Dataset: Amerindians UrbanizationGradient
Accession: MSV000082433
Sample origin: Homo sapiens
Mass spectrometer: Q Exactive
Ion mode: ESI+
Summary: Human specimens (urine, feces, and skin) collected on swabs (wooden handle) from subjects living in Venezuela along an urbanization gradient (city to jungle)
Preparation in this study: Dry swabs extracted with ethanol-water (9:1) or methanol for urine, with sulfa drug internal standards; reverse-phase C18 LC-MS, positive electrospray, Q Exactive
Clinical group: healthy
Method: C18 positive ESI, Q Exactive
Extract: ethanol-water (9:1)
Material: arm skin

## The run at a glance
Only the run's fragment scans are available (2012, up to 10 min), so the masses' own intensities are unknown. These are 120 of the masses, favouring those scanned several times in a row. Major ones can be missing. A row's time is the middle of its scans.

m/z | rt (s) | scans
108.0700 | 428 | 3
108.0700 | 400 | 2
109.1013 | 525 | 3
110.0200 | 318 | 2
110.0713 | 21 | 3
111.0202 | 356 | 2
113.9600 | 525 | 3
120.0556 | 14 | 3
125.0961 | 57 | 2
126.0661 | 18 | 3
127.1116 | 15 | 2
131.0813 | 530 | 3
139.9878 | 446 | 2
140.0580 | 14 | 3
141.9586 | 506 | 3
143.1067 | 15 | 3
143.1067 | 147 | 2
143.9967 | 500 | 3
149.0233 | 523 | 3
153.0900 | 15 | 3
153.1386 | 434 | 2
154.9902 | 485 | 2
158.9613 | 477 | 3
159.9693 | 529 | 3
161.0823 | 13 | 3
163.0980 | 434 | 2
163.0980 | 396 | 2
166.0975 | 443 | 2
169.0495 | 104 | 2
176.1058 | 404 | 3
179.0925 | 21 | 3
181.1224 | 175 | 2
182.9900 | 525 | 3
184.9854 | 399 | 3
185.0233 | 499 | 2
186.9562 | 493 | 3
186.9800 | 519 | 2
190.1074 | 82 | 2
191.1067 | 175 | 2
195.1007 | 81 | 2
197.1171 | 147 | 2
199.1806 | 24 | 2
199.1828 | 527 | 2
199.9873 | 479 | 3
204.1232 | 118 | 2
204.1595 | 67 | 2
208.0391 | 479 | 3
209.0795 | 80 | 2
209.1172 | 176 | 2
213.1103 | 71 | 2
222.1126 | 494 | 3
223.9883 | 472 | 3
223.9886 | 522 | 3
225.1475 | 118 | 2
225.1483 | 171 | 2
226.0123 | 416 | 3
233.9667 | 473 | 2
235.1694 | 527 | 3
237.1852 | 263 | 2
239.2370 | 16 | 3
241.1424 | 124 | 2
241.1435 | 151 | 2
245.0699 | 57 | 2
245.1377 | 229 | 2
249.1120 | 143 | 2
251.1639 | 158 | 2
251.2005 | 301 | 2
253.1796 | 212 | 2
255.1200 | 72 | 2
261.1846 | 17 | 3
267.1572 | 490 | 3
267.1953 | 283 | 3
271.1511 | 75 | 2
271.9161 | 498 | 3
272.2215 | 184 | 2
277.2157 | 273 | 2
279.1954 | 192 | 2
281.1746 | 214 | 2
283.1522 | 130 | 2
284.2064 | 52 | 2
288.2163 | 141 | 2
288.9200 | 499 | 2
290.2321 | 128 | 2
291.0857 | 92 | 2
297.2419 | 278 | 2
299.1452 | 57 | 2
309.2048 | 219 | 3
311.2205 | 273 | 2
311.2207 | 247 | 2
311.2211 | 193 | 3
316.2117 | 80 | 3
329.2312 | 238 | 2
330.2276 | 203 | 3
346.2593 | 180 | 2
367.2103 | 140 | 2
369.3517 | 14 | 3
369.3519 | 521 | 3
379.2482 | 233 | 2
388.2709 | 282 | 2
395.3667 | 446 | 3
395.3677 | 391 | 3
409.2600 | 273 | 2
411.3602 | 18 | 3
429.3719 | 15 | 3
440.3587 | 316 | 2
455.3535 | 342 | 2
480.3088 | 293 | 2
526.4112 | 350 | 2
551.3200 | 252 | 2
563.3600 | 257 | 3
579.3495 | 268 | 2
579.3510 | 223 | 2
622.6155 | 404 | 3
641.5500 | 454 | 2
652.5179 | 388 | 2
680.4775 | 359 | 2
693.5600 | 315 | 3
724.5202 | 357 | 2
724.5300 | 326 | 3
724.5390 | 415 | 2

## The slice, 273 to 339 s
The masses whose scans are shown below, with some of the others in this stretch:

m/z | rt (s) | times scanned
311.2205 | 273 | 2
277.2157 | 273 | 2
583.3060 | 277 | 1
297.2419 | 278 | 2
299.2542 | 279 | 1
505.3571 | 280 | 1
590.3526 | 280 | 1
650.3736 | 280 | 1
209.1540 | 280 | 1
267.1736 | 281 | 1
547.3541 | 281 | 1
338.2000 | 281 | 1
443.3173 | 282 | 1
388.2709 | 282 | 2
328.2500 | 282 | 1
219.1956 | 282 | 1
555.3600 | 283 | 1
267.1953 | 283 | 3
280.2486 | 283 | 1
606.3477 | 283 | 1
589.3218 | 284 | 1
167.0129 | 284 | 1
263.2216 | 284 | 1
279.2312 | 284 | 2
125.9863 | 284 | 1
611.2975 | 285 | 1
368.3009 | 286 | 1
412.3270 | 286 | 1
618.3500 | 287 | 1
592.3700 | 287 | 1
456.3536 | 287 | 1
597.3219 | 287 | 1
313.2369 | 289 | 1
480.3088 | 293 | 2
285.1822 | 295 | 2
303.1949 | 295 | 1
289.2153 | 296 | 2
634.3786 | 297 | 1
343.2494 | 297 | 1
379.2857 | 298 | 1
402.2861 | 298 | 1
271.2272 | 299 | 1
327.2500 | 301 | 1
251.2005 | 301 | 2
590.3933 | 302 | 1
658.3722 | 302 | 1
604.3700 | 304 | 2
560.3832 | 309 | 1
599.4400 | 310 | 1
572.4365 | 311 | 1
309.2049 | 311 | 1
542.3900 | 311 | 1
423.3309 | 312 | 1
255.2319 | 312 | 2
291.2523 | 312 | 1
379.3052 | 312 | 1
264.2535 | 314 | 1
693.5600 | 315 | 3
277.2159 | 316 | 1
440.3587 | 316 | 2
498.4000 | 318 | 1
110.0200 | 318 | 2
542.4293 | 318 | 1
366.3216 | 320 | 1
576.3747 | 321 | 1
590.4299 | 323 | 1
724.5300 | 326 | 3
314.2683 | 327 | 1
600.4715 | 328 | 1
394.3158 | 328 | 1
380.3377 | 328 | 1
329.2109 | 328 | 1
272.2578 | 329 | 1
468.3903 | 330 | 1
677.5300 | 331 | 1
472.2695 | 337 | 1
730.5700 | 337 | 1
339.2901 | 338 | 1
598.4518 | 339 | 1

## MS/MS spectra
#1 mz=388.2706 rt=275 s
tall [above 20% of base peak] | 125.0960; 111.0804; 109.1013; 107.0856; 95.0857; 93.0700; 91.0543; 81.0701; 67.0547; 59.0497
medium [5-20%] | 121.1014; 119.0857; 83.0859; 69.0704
Likely formula C20H34O6 ([M+NH4]+, ion C20H38NO6+).
Peak formulas, by exact mass: 119.0857 = C9H11+; 111.0804 = C7H11O+; 109.1013 = C8H13+; 107.0856 = C8H11+; 95.0857 = C7H11+; 93.0700 = C7H9+; 91.0543 = C7H7+; 83.0859 = C6H11+; 81.0701 = C6H9+; 69.0704 = C5H9+; 67.0547 = C5H7+; 59.0497 = C3H7O+

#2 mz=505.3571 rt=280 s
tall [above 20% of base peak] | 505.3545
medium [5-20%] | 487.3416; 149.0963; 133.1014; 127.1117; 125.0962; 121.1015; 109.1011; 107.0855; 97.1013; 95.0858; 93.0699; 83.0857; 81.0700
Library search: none. Formula candidates: C28H49N4O2S+ 0.13. By mass alone: 149.0963 C10H13O+, 109.1011 C8H13+, 107.0855 C8H11+, 97.1013 C7H13+, 95.0858 C7H11+, 93.0699 C7H9+, 83.0857 C6H11+, 81.0700 C6H9+.

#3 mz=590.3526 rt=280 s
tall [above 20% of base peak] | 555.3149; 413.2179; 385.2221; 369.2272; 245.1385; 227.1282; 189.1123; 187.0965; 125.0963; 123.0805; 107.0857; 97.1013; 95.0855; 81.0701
Tentative composition C29H52NO11+.
Peak formulas, by exact mass: 555.3149 = C29H47O10+ (H2O + NH3 lost); 413.2179 = C21H33O8+; 385.2221 = C20H33O7+; 369.2272 = C20H33O6+; 245.1385 = C12H21O5+; 227.1282 = C12H19O4+; 189.1123 = C9H17O4+; 187.0965 = C9H15O4+; 107.0857 = C8H11+; 97.1013 = C7H13+; 95.0855 = C7H11+; 81.0701 = C6H9+

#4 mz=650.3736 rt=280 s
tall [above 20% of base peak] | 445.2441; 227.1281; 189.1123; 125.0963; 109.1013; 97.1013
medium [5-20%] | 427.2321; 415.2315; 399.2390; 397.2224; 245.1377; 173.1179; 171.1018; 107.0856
Tentative composition C31H56NO13+.
Peak formulas, by exact mass: 445.2441 = C22H37O9+; 427.2321 = C22H35O8+; 415.2315 = C21H35O8+; 399.2390 = C21H35O7+; 397.2224 = C21H33O7+; 245.1377 = C12H21O5+; 227.1281 = C12H19O4+; 189.1123 = C9H17O4+; 173.1179 = C9H17O3+; 171.1018 = C9H15O3+; 109.1013 = C8H13+; 107.0856 = C8H11+; 97.1013 = C7H13+

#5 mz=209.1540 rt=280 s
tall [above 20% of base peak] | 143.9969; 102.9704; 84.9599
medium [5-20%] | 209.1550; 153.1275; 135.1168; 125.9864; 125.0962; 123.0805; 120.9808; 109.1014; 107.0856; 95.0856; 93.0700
Composition C13H21O2+; not identified further. This scan alone may not settle the call. Some main peaks are unassigned, so the spectrum may be mixed.

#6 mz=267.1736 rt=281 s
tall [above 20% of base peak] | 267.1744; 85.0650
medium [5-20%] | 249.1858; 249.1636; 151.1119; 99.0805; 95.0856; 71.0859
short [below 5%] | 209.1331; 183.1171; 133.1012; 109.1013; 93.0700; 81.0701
Tentative composition C19H23O+.
Peak formulas, by exact mass: 267.1744 = C19H23O+ precursor; 249.1636 = C19H21+ (H2O lost); 183.1171 = C14H15+ (C5H8O lost); 151.1119 = C10H15O+; 99.0805 = C6H11O+; 95.0856 = C7H11+; 93.0700 = C7H9+; 85.0650 = C5H9O+; 81.0701 = C6H9+; 71.0859 = C5H11+

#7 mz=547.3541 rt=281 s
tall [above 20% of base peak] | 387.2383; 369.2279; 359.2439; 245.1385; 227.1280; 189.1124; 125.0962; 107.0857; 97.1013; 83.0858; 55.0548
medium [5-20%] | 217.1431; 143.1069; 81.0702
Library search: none. No formula scored well. By mass alone: 143.1069 C8H15O2+, 107.0857 C8H11+, 97.1013 C7H13+, 83.0858 C6H11+, 81.0702 C6H9+, 55.0548 C4H7+.

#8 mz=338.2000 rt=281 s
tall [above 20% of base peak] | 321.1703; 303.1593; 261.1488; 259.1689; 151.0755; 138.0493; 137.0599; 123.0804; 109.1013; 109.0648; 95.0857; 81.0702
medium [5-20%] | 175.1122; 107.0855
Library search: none. No formula scored well. By mass alone: 109.1013 C8H13+, 107.0855 C8H11+, 95.0857 C7H11+, 81.0702 C6H9+.

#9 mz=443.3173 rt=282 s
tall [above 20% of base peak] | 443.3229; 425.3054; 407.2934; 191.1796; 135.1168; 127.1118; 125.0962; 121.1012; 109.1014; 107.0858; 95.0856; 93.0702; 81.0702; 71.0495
Composition C28H43O4+; not identified further.
Peak formulas, by exact mass: 425.3054 = C28H41O3+ (H2O lost); 407.2934 = C28H39O2+ (2 H2O lost); 191.1796 = C14H23+; 135.1168 = C10H15+; 127.1118 = C8H15O+; 109.1014 = C8H13+; 107.0858 = C8H11+; 95.0856 = C7H11+; 93.0702 = C7H9+; 81.0702 = C6H9+; 71.0495 = C4H7O+

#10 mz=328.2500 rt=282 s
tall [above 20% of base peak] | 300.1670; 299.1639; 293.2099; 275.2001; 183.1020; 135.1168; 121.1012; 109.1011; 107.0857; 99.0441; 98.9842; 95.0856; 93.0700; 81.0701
Likely formula C18H30O4 ([M+NH4]+, ion C18H34NO4+). This scan alone may not settle the call.
Peak formulas, by exact mass: 293.2099 = C18H29O3+ (H2O + NH3 lost); 275.2001 = C18H27O2+ (2 H2O + NH3 lost); 183.1020 = C10H15O3+; 135.1168 = C10H15+; 109.1011 = C8H13+; 107.0857 = C8H11+; 99.0441 = C5H7O2+; 95.0856 = C7H11+; 93.0700 = C7H9+; 81.0701 = C6H9+

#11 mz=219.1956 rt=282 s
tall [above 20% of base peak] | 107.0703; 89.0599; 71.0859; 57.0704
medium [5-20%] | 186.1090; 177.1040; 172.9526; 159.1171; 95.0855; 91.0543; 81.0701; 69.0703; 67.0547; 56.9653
Likely formula C12H26O3 ([M+H]+, ion C12H27O3+).
Ranked candidates for C12H26O3 [M+H]+: 10% 2-(2-octoxyethoxy)ethanol, CCCCCCCCOCCOCCO; 90% other
Peak formulas, by exact mass: 107.0703 = C4H11O3+; 95.0855 = C7H11+; 81.0701 = C6H9+; 71.0859 = C5H11+; 69.0703 = C5H9+; 67.0547 = C5H7+; 57.0704 = C4H9+

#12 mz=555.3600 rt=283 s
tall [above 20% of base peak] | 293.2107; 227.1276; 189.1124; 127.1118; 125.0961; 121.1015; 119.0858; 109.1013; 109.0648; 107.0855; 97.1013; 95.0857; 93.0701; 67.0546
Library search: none. Formula candidates: C34H52O4P+ 0.25. By mass alone: 119.0858 C9H11+, 109.1013 C8H13+, 107.0855 C8H11+, 97.1013 C7H13+, 95.0857 C7H11+, 93.0701 C7H9+, 67.0546 C5H7+.

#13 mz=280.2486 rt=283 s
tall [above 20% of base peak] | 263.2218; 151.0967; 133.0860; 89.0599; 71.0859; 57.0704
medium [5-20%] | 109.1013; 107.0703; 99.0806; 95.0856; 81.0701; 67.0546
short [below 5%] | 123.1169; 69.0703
Tentatively 2-[2-(2-octoxyethoxy)ethoxy]ethanol, CCCCCCCCOCCOCCOCCO (C14H30O4, [M+NH4]+). Likely class: Organooxygen compounds.
Ranked candidates for C14H30O4 [M+NH4]+: 58% 2-[2-(2-octoxyethoxy)ethoxy]ethanol, CCCCCCCCOCCOCCOCCO; 4% 2-[2-[2-(2-ethylhexoxy)ethoxy]ethoxy]ethanol, CCCCC(CC)COCCOCCOCCO; 38% other
Peak formulas, by exact mass: 263.2218 = C14H31O4+ (NH3 lost); 151.0967 = C6H15O4+; 123.1169 = C9H15+; 109.1013 = C8H13+; 107.0703 = C4H11O3+; 99.0806 = C6H11O+; 95.0856 = C7H11+; 81.0701 = C6H9+; 71.0859 = C5H11+; 69.0703 = C5H9+; 67.0546 = C5H7+; 57.0704 = C4H9+

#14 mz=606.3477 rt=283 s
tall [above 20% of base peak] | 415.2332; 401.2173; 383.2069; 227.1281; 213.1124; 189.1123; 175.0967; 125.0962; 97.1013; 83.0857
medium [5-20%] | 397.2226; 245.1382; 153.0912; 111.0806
Tentative composition C29H52NO12+.
Peak formulas, by exact mass: 415.2332 = C21H35O8+; 401.2173 = C20H33O8+; 397.2226 = C21H33O7+; 383.2069 = C20H31O7+; 245.1382 = C12H21O5+; 227.1281 = C12H19O4+; 213.1124 = C11H17O4+; 189.1123 = C9H17O4+; 175.0967 = C8H15O4+; 153.0912 = C9H13O2+; 111.0806 = C7H11O+; 97.1013 = C7H13+; 83.0857 = C6H11+

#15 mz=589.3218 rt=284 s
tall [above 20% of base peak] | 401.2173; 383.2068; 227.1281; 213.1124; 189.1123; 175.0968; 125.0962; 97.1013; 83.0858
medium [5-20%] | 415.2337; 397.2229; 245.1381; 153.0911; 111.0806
Tentative composition C29H49O12+.
Peak formulas, by exact mass: 415.2337 = C21H35O8+; 401.2173 = C20H33O8+; 397.2229 = C21H33O7+; 383.2068 = C20H31O7+; 245.1381 = C12H21O5+; 227.1281 = C12H19O4+; 213.1124 = C11H17O4+; 189.1123 = C9H17O4+; 175.0968 = C8H15O4+; 153.0911 = C9H13O2+; 111.0806 = C7H11O+; 97.1013 = C7H13+; 83.0858 = C6H11+

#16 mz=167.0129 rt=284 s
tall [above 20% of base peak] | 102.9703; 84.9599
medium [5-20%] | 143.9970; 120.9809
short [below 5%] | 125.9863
Reads as inorganic or metal-containing ion.

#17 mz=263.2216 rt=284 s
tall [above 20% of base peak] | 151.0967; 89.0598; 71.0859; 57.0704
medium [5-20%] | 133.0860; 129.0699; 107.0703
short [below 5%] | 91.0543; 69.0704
Comes out with scan 13, and the two masses fit one molecule, C14H30O4, as [M+NH4]+ there and [M+H]+ here. [M+H]+ of C14H30O4, probably 2-[2-(2-octoxyethoxy)ethoxy]ethanol, CCCCCCCCOCCOCCOCCO. Likely class: Organooxygen compounds.
Ranked candidates for C14H30O4 [M+H]+: 71% 2-[2-(2-octoxyethoxy)ethoxy]ethanol, CCCCCCCCOCCOCCOCCO; 4% 2-[2-[2-(2-ethylhexoxy)ethoxy]ethoxy]ethanol, CCCCC(CC)COCCOCCOCCO; 25% other
Peak formulas, by exact mass: 151.0967 = C6H15O4+ (piece *OCCOCCOCCO); 107.0703 = C4H11O3+ (piece *OCCOCCO); 91.0543 = C7H7+; 71.0859 = C5H11+ (piece *CCCCC); 57.0704 = C4H9+ (piece *CCCC)

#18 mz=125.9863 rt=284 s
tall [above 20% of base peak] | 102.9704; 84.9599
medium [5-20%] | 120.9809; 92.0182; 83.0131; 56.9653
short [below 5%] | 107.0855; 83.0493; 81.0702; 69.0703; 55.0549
Probably not a sample metabolite as such: calcium adduct ion, CaC3H4NO2+.

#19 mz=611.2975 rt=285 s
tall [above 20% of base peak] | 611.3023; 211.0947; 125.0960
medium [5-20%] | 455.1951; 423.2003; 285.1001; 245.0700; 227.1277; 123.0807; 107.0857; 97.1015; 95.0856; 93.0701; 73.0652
Tentative composition C38H43O7+. This scan alone may not settle the call.
Ranked candidates for C38H42O7 [M+H]+: 7% Blepharocalyxin C, Oc1ccc(C=CC(CC(O)CCc2ccc(O)cc2)C2C(O)CC(CCc3ccc(O)cc3)OC2c2ccc(O)cc2)cc1; 3% Oc1ccc(C=CC(C(O)CCCc2ccc(O)cc2)C2C(O)CC(CCc3ccc(O)cc3)OC2c2ccc(O)cc2)cc1; 90% other
Peak formulas, by exact mass: 611.3023 = C38H43O7+ precursor; 227.1277 = C12H19O4+; 107.0857 = C8H11+; 97.1015 = C7H13+; 95.0856 = C7H11+; 93.0701 = C7H9+; 73.0652 = C4H9O+

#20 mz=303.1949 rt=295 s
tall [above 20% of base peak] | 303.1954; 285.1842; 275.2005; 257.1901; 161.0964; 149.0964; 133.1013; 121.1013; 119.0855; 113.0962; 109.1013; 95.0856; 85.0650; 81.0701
Composition C19H27O3+; not identified further.
Peak formulas, by exact mass: 303.1954 = C19H27O3+ precursor; 285.1842 = C19H25O2+ (H2O lost); 275.2005 = C18H27O2+ (CO lost); 257.1901 = C18H25O+ (CH2O2 lost); 161.0964 = C11H13O+; 149.0964 = C10H13O+; 119.0855 = C9H11+; 113.0962 = C7H13O+; 109.1013 = C8H13+; 95.0856 = C7H11+; 85.0650 = C5H9O+; 81.0701 = C6H9+

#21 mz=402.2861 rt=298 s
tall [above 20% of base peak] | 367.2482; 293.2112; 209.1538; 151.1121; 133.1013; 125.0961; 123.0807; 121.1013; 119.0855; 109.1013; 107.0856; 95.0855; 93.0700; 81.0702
Likely formula C21H36O6 ([M+NH4]+, ion C21H40NO6+).
Peak formulas, by exact mass: 367.2482 = C21H35O5+ (H2O + NH3 lost); 293.2112 = C18H29O3+; 209.1538 = C13H21O2+; 151.1121 = C10H15O+; 119.0855 = C9H11+; 109.1013 = C8H13+; 107.0856 = C8H11+; 95.0855 = C7H11+; 93.0700 = C7H9+; 81.0702 = C6H9+

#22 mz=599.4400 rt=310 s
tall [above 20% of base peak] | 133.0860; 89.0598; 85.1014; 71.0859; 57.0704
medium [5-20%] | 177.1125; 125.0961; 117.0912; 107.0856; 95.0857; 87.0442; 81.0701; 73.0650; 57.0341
[M+H]+ of C30H62O11; a weak lead is CCCCCCCCCCOCCOCCOCCOCCOCCOCCOCCOCCOCCOCCO or something close to it. Likely class: Organooxygen compounds.
Peak formulas, by exact mass: 177.1125 = C8H17O4+; 117.0912 = C6H13O2+; 107.0856 = C8H11+; 95.0857 = C7H11+; 89.0598 = C4H9O2+; 87.0442 = C4H7O2+; 85.1014 = C6H13+; 81.0701 = C6H9+; 73.0650 = C4H9O+; 71.0859 = C5H11+; 57.0704 = C4H9+; 57.0341 = C3H5O+

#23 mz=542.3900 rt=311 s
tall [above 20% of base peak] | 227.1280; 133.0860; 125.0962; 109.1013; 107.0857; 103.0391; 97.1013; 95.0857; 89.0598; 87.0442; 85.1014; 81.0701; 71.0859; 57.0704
[M+NH4]+ of C26H52O10; a weak lead is CCCCCCCCCCOCCOCCOCCOCCOCCOCCOCCOCC(=O)O or something close to it.
Peak formulas, by exact mass: 227.1280 = C12H19O4+; 109.1013 = C8H13+; 107.0857 = C8H11+; 103.0391 = C4H7O3+; 97.1013 = C7H13+; 95.0857 = C7H11+; 89.0598 = C4H9O2+; 87.0442 = C4H7O2+; 85.1014 = C6H13+; 81.0701 = C6H9+; 71.0859 = C5H11+; 57.0704 = C4H9+

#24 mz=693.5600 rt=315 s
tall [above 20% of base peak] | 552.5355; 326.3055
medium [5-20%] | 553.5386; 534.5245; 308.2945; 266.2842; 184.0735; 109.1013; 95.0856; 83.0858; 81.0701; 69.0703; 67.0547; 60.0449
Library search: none. Formula candidates: C41H77N2O4S+ 0.08. By mass alone: 109.1013 C8H13+, 95.0856 C7H11+, 83.0858 C6H11+, 81.0701 C6H9+, 69.0703 C5H9+, 67.0547 C5H7+, 60.0449 C2H6NO+.

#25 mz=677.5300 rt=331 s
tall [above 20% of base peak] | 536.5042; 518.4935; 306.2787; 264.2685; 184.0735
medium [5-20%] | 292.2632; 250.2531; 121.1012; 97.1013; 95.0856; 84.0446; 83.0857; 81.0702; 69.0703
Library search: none. No formula scored well. By mass alone: 97.1013 C7H13+, 95.0856 C7H11+, 84.0446 C4H6NO+, 83.0857 C6H11+, 81.0702 C6H9+, 69.0703 C5H9+. Commonly read as 84.0446 (glutamate or glutamine fragment), though other structures fit.

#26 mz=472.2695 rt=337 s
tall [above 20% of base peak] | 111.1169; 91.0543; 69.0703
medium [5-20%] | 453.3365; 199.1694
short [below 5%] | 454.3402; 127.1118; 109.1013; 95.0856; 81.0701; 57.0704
[M+NH4]+ of C27H34O6; a weak lead is CC(C)C(=O)OCC(C)(C)C(OC(=O)c1ccccc1C(=O)OCc1ccccc1)C(C)C or something close to it. Likely class: Benzene and substituted derivatives.
Peak formulas, by exact mass: 199.1694 = C12H23O2+; 111.1169 = C8H15+; 91.0543 = C7H7+; 69.0703 = C5H9+

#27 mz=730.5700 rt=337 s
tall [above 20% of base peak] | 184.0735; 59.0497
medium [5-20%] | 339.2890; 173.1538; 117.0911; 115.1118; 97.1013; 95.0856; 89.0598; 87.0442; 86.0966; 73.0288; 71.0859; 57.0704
Tentative composition C41H81NO7P+. Likely class: Glycerophospholipids.
Peak formulas, by exact mass: 339.2890 = C21H39O3+; 184.0735 = C5H15NO4P+; 173.1538 = C10H21O2+; 117.0911 = C6H13O2+; 115.1118 = C7H15O+; 97.1013 = C7H13+; 95.0856 = C7H11+; 87.0442 = C4H7O2+; 86.0966 = C5H12N+; 73.0288 = C3H5O2+; 71.0859 = C5H11+; 59.0497 = C3H7O+; 57.0704 = C4H9+

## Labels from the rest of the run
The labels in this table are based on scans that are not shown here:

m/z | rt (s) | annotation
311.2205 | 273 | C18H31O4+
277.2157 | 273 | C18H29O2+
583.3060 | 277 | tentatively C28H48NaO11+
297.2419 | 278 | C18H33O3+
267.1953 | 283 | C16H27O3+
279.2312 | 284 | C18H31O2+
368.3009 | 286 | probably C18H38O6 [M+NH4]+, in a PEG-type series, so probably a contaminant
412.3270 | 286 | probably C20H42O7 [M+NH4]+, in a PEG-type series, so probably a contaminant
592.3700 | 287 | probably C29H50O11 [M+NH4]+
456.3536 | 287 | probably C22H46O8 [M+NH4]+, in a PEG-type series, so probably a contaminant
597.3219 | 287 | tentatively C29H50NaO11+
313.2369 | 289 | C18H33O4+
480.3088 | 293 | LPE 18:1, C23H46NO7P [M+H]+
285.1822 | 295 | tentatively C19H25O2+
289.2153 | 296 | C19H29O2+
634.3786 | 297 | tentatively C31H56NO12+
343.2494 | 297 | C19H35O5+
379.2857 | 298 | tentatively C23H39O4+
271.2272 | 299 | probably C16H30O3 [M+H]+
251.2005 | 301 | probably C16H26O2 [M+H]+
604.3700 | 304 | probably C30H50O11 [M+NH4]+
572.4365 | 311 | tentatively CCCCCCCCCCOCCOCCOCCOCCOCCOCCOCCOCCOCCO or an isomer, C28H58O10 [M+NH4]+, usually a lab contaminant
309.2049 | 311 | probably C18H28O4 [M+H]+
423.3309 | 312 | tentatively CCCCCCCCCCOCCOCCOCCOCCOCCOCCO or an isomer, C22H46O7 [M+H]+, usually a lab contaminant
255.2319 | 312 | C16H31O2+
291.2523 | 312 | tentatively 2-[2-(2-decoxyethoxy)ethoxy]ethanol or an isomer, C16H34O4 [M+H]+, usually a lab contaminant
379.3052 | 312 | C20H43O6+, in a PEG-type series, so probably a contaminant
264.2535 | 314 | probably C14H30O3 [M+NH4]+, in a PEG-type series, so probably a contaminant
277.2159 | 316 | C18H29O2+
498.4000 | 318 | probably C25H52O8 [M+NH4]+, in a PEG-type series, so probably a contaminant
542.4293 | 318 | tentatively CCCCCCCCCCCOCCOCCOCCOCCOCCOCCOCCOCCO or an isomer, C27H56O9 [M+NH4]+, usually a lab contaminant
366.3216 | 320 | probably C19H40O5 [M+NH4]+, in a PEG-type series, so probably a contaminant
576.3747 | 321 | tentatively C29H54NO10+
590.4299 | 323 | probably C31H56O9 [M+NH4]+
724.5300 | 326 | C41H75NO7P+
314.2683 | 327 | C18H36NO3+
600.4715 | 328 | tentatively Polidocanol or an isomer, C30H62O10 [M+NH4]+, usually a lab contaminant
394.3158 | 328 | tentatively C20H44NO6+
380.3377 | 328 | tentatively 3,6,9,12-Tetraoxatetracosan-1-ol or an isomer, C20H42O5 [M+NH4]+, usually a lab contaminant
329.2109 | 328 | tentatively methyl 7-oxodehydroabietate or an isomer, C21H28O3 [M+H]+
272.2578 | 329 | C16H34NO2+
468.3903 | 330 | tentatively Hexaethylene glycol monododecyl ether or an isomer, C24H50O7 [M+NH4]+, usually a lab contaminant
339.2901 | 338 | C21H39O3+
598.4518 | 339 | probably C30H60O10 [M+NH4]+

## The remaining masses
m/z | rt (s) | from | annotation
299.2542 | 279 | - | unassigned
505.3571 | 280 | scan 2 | unassigned
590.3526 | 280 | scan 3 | tentatively C29H52NO11+
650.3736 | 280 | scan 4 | tentatively C31H56NO13+
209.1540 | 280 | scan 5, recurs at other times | probably C13H21O2+ (the spectrum may be mixed) (perhaps background, or a peak's tail)
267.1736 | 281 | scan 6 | tentatively C19H23O+
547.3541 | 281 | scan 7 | unassigned
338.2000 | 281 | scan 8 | unassigned
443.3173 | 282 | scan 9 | C28H43O4+
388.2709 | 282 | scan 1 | probably C20H34O6 [M+NH4]+
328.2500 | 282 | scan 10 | probably C18H30O4 [M+NH4]+
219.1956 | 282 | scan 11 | probably C12H26O3 [M+H]+
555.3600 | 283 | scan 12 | unassigned
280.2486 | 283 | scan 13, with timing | probably [M+NH4]+ of the molecule that gives 263.2216 (likely 2-[2-(2-octoxyethoxy)ethoxy]ethanol), usually a lab contaminant
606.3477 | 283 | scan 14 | tentatively C29H52NO12+
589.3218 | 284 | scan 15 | tentatively C29H49O12+
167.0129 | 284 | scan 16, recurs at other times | probably an inorganic or metal-containing ion (perhaps background, or a peak's tail)
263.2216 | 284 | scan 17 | likely 2-[2-(2-octoxyethoxy)ethoxy]ethanol, C14H30O4 [M+H]+, usually a lab contaminant
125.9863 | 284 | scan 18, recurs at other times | probably a calcium adduct ion (perhaps background, or a peak's tail)
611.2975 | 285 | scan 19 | tentatively C38H43O7+
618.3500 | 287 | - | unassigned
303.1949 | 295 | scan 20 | C19H27O3+
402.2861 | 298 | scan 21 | probably C21H36O6 [M+NH4]+
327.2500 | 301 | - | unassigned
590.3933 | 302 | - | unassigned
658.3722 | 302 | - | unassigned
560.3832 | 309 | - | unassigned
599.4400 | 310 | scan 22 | tentatively CCCCCCCCCCOCCOCCOCCOCCOCCOCCOCCOCCOCCOCCO or an isomer, C30H62O11 [M+H]+, usually a lab contaminant
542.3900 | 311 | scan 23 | tentatively CCCCCCCCCCOCCOCCOCCOCCOCCOCCOCCOCC(=O)O or an isomer, C26H52O10 [M+NH4]+, usually a lab contaminant
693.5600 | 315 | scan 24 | unassigned
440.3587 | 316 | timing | probably [M+NH4]+ of the molecule that gives 423.3309 (tentatively CCCCCCCCCCOCCOCCOCCOCCOCCOCCO or an isomer), usually a lab contaminant
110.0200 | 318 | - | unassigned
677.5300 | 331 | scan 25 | unassigned
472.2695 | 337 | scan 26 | tentatively CC(C)C(=O)OCC(C)(C)C(OC(=O)c1ccccc1C(=O)OCc1ccccc1)C(C)C or an isomer, C27H34O6 [M+NH4]+, usually a lab contaminant
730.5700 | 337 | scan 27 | tentatively C41H81NO7P+

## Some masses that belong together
- At 284 s, 2 masses probably come from one molecule, likely 2-[2-(2-octoxyethoxy)ethoxy]ethanol (C14H30O4), usually a lab contaminant: 263.2216 [M+H]+ and 280.2486 [M+NH4]+.
- At 312 s, 2 masses probably come from one molecule, tentatively CCCCCCCCCCOCCOCCOCCOCCOCCOCCO or an isomer (C22H46O7), usually a lab contaminant: 423.3309 [M+H]+ and 440.3587 [M+NH4]+.